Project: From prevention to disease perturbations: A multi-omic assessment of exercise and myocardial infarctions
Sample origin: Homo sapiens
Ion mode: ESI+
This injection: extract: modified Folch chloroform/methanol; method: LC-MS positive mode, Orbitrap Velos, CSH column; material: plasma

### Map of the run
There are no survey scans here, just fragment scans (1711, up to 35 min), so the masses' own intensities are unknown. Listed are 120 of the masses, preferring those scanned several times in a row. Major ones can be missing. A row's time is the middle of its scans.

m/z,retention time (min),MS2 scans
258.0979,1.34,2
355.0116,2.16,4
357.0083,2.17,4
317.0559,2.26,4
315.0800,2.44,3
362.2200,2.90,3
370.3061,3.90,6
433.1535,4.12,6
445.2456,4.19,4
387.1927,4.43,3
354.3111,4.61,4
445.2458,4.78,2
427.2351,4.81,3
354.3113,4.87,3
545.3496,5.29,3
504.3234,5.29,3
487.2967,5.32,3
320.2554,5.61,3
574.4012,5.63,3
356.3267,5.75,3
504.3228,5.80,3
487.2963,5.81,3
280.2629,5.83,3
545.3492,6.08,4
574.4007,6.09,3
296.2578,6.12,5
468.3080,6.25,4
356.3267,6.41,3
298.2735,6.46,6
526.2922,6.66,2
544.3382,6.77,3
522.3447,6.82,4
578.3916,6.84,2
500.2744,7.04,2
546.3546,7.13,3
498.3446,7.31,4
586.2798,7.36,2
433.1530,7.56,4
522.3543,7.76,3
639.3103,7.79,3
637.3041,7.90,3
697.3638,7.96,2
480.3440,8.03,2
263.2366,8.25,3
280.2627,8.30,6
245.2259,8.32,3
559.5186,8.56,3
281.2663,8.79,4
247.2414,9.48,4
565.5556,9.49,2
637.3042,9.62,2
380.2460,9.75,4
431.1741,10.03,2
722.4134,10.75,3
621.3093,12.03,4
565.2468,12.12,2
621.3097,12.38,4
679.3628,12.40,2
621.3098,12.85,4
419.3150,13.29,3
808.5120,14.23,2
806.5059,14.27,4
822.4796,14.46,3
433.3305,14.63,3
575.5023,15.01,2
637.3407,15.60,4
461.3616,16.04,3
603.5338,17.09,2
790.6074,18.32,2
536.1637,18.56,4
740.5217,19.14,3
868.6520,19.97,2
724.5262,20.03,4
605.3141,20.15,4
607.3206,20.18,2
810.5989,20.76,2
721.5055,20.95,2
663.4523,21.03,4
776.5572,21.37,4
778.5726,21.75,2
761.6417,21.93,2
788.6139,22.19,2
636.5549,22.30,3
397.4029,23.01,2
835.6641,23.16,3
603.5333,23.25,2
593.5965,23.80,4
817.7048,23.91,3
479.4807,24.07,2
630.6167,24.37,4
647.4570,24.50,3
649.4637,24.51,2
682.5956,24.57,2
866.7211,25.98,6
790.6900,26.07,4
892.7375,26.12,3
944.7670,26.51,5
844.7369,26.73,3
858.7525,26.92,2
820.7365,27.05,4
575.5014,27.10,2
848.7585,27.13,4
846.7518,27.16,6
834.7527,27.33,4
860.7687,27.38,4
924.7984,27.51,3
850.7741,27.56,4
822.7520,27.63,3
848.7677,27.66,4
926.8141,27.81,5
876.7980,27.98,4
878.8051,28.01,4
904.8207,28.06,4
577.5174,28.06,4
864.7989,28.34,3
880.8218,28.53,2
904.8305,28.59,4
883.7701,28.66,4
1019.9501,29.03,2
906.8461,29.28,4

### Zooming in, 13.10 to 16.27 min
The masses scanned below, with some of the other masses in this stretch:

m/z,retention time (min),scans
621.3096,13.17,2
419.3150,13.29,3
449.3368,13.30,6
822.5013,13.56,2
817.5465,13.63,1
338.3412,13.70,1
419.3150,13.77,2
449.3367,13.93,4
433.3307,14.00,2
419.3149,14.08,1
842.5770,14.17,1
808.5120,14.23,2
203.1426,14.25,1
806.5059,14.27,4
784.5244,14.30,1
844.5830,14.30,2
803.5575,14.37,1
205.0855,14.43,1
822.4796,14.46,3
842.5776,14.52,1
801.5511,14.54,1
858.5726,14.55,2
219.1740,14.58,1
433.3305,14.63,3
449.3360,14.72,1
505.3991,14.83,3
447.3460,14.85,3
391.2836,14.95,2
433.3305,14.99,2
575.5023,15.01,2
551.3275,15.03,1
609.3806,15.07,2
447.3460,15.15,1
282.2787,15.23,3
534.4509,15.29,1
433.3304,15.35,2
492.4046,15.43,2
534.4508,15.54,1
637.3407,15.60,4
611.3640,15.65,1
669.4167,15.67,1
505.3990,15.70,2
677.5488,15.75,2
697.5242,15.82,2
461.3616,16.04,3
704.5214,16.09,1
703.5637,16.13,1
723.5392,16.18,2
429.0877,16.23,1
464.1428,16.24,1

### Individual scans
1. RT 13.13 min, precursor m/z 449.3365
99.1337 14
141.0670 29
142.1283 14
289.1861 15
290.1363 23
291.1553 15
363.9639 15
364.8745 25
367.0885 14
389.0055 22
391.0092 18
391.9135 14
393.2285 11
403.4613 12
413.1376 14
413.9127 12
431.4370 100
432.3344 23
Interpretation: Ion formula probably C26H45N2O4+. This scan alone may not settle the call.

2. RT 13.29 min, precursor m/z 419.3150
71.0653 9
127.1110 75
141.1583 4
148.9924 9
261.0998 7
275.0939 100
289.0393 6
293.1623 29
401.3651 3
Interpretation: C26H43O4+; most likely C26H42O4 as [M+H]+. No structure assigned. Much of the strong signal is not assigned to this ion.

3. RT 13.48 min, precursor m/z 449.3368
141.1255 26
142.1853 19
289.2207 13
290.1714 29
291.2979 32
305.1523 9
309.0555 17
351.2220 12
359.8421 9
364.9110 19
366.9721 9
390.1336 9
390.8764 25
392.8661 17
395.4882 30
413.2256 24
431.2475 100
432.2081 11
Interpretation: Ion formula probably C26H45N2O4+. This scan alone may not settle the call. Much of the strong signal is not assigned to this ion.

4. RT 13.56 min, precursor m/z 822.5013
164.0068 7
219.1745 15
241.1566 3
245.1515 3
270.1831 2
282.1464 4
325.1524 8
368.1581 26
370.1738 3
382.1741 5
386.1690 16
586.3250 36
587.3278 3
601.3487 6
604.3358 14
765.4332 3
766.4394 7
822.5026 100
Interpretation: C48H69N3NaO7+; most likely C48H69N3O7 as [M+Na]+. No structure assigned. (p = 0.89).
Annotated peaks:
  164.0068: C4H3N3NaO3+
  219.1745: C15H23O+
  241.1566: C15H22NaO+
  245.1515: C14H22NaO2+
  270.1831: C16H25NNaO+
  282.1464: C16H21NNaO2+
  325.1524: C17H22N2NaO3+
  368.1581: C18H23N3NaO4+
  370.1738: C18H25N3NaO4+
  382.1741: C19H25N3NaO4+
  386.1690: C18H25N3NaO5+
  601.3487: C36H50NaO6+
  766.4394: C44H61N3NaO7+
  822.5026: precursor
Structure candidates for C48H69N3O7 [M+Na]+, most likely first:
  7% CC(C)(C)c1cc(Cn2c(=O)n(Cc3cc(C(C)(C)C)c(O)c(C(C)(C)C)c3)c(=O)n(Cc3cc(C(C)(C)C)c(O)c(C(C)(C)CO)c3)c2=O)cc(C(C)(C)C)c1O (in silico)
  4% CC(C)(C)c1cc(Cn2c(=O)n(Cc3cc(C(C)(C)C)c(O)c(C(C)(C)C)c3)c(=O)n(C(O)c3cc(C(C)(C)C)c(O)c(C(C)(C)C)c3)c2=O)cc(C(C)(C)C)c1O (in silico)
  4% CC(C)(C)c1cc(Cn2c(=O)n(Cc3cc(C(C)(C)C)c(O)c(C(C)(C)C)c3)c(=O)n(Cc3cc(C(C)(C)C)c(O)c(C(C)(C)C)c3O)c2=O)cc(C(C)(C)C)c1O (in silico)
  85% not listed

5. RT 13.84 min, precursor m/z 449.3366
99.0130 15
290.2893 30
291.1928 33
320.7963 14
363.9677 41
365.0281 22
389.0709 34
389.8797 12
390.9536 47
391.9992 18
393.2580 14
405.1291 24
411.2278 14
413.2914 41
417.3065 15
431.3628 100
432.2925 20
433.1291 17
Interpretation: Ion formula probably C26H45N2O4+. This scan alone may not settle the call.

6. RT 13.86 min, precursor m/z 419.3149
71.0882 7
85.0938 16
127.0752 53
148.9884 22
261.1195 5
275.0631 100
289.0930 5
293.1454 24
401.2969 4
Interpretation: Ion formula probably C26H43O4+. This scan alone may not settle the call. Much of the strong signal is not assigned to this ion.

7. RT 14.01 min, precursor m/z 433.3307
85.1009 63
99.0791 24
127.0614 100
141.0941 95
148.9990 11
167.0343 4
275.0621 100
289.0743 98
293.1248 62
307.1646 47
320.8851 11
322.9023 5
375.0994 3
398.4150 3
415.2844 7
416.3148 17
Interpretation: Ion formula probably C27H45O4+. This scan alone may not settle the call. Much of the strong signal is not assigned to this ion.

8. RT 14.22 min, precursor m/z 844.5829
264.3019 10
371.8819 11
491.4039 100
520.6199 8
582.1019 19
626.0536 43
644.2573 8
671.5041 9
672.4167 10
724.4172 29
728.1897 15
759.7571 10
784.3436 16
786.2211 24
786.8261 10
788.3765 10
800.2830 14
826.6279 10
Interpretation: Ion formula probably C49H83NO8P+. This scan alone may not settle the call.

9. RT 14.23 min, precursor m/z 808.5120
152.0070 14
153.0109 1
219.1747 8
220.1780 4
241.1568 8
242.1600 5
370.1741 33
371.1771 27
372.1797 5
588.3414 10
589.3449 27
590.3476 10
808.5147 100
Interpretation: Ion formula probably C48H69N3NaO6+. The selected precursor is its M+2 isotope peak. (p = 0.68)

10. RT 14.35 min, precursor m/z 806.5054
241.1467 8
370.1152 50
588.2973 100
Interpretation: C48H69N3NaO6+; most likely C48H69N3O6 as [M+Na]+. No structure assigned. (p = 0.75). Likely class: Benzene and substituted derivatives. This scan alone may not settle the call.
Annotated peaks:
  370.1152: C20H17N3NaO3+

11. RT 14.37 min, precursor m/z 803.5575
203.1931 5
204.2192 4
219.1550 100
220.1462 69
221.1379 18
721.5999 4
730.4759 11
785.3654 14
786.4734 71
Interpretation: Ion formula probably C48H73N4O6+. The selected precursor is its M+2 isotope peak.

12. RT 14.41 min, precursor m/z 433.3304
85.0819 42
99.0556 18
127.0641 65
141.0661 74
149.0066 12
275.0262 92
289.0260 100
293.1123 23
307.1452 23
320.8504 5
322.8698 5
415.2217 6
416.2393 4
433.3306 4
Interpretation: Ion formula probably C27H45O4+. This scan alone may not settle the call. Much of the strong signal is not assigned to this ion.

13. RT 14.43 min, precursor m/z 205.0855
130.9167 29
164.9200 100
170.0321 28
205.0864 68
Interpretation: Ion formula probably C12H13O3+.

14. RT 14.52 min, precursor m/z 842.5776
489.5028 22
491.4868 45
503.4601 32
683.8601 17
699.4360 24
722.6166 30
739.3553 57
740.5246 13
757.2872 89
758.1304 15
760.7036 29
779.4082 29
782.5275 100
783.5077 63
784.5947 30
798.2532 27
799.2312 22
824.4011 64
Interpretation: Ion formula probably C50H76N5O6+. This ion alone may not settle the call.

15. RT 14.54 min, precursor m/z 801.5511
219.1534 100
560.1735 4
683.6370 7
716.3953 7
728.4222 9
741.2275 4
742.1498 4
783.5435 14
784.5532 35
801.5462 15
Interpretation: Ion formula probably C48H73N4O6+. This scan alone may not settle the call. Much of the strong signal is not assigned to this ion.

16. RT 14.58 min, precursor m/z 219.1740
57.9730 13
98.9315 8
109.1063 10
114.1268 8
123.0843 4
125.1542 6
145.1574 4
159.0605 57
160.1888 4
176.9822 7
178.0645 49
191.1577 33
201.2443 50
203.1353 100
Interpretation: Ion formula probably C15H23O+. This scan alone may not settle the call. Much of the strong signal is not assigned to this ion.

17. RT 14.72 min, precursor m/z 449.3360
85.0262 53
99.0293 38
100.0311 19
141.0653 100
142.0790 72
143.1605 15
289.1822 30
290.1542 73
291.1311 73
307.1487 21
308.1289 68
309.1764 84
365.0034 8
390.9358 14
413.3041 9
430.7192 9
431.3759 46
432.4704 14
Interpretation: Ion formula probably C26H45N2O4+. Much of the strong signal is not assigned to this ion.

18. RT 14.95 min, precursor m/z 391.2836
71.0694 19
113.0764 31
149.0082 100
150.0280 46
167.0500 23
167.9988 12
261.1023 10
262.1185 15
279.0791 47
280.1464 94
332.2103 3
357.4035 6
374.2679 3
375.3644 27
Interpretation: Ion formula C24H39O4+; adduct and structure open. This scan alone may not settle the call. Much of the strong signal is not assigned to this ion.

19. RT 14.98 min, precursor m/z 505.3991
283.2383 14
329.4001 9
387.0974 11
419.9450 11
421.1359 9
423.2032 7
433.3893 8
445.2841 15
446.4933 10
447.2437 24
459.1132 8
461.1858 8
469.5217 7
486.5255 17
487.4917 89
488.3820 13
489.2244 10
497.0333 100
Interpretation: Ion formula probably C30H53N2O4+. This scan alone may not settle the call.

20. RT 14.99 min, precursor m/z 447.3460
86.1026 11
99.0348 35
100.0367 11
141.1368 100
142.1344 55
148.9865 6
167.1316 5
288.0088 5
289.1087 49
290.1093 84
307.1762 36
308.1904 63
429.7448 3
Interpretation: Ion formula probably C28H47O4+. This scan alone may not settle the call. Much of the strong signal is not assigned to this ion.

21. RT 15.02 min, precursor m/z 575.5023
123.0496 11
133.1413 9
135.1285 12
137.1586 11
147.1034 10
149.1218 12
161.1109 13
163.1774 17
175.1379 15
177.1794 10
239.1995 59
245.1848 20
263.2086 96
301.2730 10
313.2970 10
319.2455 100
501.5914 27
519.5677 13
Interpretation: Ion formula C37H67O4+; adduct and structure open. This scan alone may not settle the call.

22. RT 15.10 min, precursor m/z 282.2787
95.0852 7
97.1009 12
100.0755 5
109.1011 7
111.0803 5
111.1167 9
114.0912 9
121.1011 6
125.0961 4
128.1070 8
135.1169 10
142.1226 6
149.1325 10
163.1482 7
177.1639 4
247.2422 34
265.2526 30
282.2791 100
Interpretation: A weak lead: FA 18:1 amide, C18H35NO, [M+H]+. (p = 0.61).
Annotated peaks:
  95.0852: C7H11+
  97.1009: C7H13+
  100.0755: C5H10NO+
  109.1011: C8H13+
  111.0803: C7H11O+
  111.1167: C8H15+
  114.0912: C6H12NO+
  121.1011: C9H13+
  125.0961: C8H13O+
  128.1070: C7H14NO+
  135.1169: C10H15+
  142.1226: C8H16NO+
  149.1325: C11H17+
  247.2422: C18H31+
  265.2526: C18H33O+
  282.2791: precursor

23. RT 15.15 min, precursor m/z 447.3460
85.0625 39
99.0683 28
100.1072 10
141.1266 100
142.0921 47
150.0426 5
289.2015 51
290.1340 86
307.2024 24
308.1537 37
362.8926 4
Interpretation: Ion formula probably C28H47O4+. Much of the strong signal is not assigned to this ion.

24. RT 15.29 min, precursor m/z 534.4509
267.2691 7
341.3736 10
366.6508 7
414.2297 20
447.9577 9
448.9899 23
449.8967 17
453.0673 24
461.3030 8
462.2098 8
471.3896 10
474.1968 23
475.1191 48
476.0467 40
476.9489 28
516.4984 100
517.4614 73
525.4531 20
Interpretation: Ion formula probably C33H60NO4+. Much of the strong signal is not assigned to this ion.

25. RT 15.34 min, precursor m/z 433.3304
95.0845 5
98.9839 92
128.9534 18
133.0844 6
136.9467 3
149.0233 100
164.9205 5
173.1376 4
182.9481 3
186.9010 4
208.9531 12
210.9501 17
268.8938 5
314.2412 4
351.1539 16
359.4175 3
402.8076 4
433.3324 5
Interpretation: Ion formula probably C27H45O4+. Much of the strong signal is not assigned to this ion.

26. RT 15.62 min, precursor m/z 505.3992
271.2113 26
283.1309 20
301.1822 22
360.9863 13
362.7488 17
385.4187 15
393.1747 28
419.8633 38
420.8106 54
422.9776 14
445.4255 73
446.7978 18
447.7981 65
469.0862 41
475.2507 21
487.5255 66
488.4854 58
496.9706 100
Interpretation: Likely siloxane background ion. This scan alone may not settle the call. (p = 0.93)

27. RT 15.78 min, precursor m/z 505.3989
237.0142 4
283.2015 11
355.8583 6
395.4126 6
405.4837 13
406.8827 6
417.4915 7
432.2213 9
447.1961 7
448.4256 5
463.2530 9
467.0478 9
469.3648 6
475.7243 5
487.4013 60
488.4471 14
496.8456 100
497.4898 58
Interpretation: Likely siloxane background ion. This scan alone may not settle the call. (p = 0.93)

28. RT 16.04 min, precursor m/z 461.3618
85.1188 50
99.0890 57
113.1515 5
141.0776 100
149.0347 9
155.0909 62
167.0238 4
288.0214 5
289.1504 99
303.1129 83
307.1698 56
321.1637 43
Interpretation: Ion formula C29H49O4+; adduct and structure open. This scan alone may not settle the call. Much of the strong signal is not assigned to this ion.

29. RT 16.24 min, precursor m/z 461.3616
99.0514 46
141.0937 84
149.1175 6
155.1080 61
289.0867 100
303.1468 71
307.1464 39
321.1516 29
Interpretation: Ion formula C29H49O4+; adduct and structure open. This scan alone may not settle the call. Much of the strong signal is not assigned to this ion.

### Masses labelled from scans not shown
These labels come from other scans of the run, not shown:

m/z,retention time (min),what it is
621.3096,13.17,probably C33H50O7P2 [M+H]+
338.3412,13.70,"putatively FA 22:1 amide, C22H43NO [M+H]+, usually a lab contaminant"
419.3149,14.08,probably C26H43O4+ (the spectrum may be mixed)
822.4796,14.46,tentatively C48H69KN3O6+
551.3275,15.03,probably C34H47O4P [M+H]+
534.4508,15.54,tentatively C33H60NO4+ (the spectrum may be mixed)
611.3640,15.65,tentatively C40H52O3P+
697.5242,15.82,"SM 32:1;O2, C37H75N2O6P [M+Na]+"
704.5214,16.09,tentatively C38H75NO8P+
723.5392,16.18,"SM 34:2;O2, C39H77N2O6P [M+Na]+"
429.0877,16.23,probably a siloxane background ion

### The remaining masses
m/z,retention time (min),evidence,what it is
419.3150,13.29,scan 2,probably C26H42O4 [M+H]+ (the spectrum may be mixed)
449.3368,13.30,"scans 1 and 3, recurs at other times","tentatively C26H45N2O4+ (perhaps background, or a peak's tail)"
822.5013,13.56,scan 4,probably C48H69N3O7 [M+Na]+
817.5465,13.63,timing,probably [M+NH4]+ of the molecule that gives 822.5013 (C48H69N3O7)
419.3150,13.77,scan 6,tentatively C26H43O4+ (the spectrum may be mixed)
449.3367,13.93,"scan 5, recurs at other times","tentatively C26H45N2O4+ (perhaps background, or a peak's tail)"
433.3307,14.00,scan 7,tentatively C27H45O4+ (the spectrum may be mixed)
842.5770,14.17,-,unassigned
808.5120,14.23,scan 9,perhaps an isotope peak of C48H69N3NaO6+
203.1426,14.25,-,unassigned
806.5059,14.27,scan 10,probably C48H69N3O6 [M+Na]+
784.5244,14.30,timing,probably [M+H]+ of the molecule that gives 806.5059 (C48H69N3O6)
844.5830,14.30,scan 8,tentatively C49H83NO8P+
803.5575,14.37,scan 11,perhaps an isotope peak of C48H73N4O6+
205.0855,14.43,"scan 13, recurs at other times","tentatively C12H13O3+ (perhaps background, or a peak's tail)"
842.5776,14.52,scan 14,tentatively C50H76N5O6+
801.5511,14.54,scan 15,tentatively C48H73N4O6+ (the spectrum may be mixed)
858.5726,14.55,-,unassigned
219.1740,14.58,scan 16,tentatively C15H23O+ (the spectrum may be mixed)
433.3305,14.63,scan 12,tentatively C27H45O4+ (the spectrum may be mixed)
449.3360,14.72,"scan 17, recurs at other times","tentatively C26H45N2O4+ (the spectrum may be mixed) (perhaps background, or a peak's tail)"
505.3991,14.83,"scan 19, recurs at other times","tentatively C30H53N2O4+ (perhaps background, or a peak's tail)"
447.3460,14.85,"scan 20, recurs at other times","tentatively C28H47O4+ (the spectrum may be mixed) (perhaps background, or a peak's tail)"
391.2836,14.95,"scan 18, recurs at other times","probably C24H39O4+ (the spectrum may be mixed) (perhaps background, or a peak's tail)"
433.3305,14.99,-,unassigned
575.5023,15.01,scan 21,probably C37H67O4+
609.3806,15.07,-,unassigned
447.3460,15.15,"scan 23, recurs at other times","tentatively C28H47O4+ (the spectrum may be mixed) (perhaps background, or a peak's tail)"
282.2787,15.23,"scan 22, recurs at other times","tentatively FA 18:1 amide, C18H35NO [M+H]+, usually a lab contaminant (perhaps background, or a peak's tail)"
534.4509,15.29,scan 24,tentatively C33H60NO4+ (the spectrum may be mixed)
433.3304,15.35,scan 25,tentatively C27H45O4+ (the spectrum may be mixed)
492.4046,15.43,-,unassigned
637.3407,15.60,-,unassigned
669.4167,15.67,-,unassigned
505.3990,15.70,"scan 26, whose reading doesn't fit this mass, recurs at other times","unassigned (perhaps background, or a peak's tail)"
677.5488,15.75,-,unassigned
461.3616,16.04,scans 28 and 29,probably C29H49O4+ (the spectrum may be mixed)
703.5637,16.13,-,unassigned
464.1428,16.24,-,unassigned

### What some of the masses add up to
- At 13.56 min, 2 masses probably come from one molecule, C48H69N3O7: 822.5013 [M+Na]+ and 817.5465 [M+NH4]+.
- At 14.27 min, 2 masses probably come from one molecule, C48H69N3O6: 806.5059 [M+Na]+ and 784.5244 [M+H]+.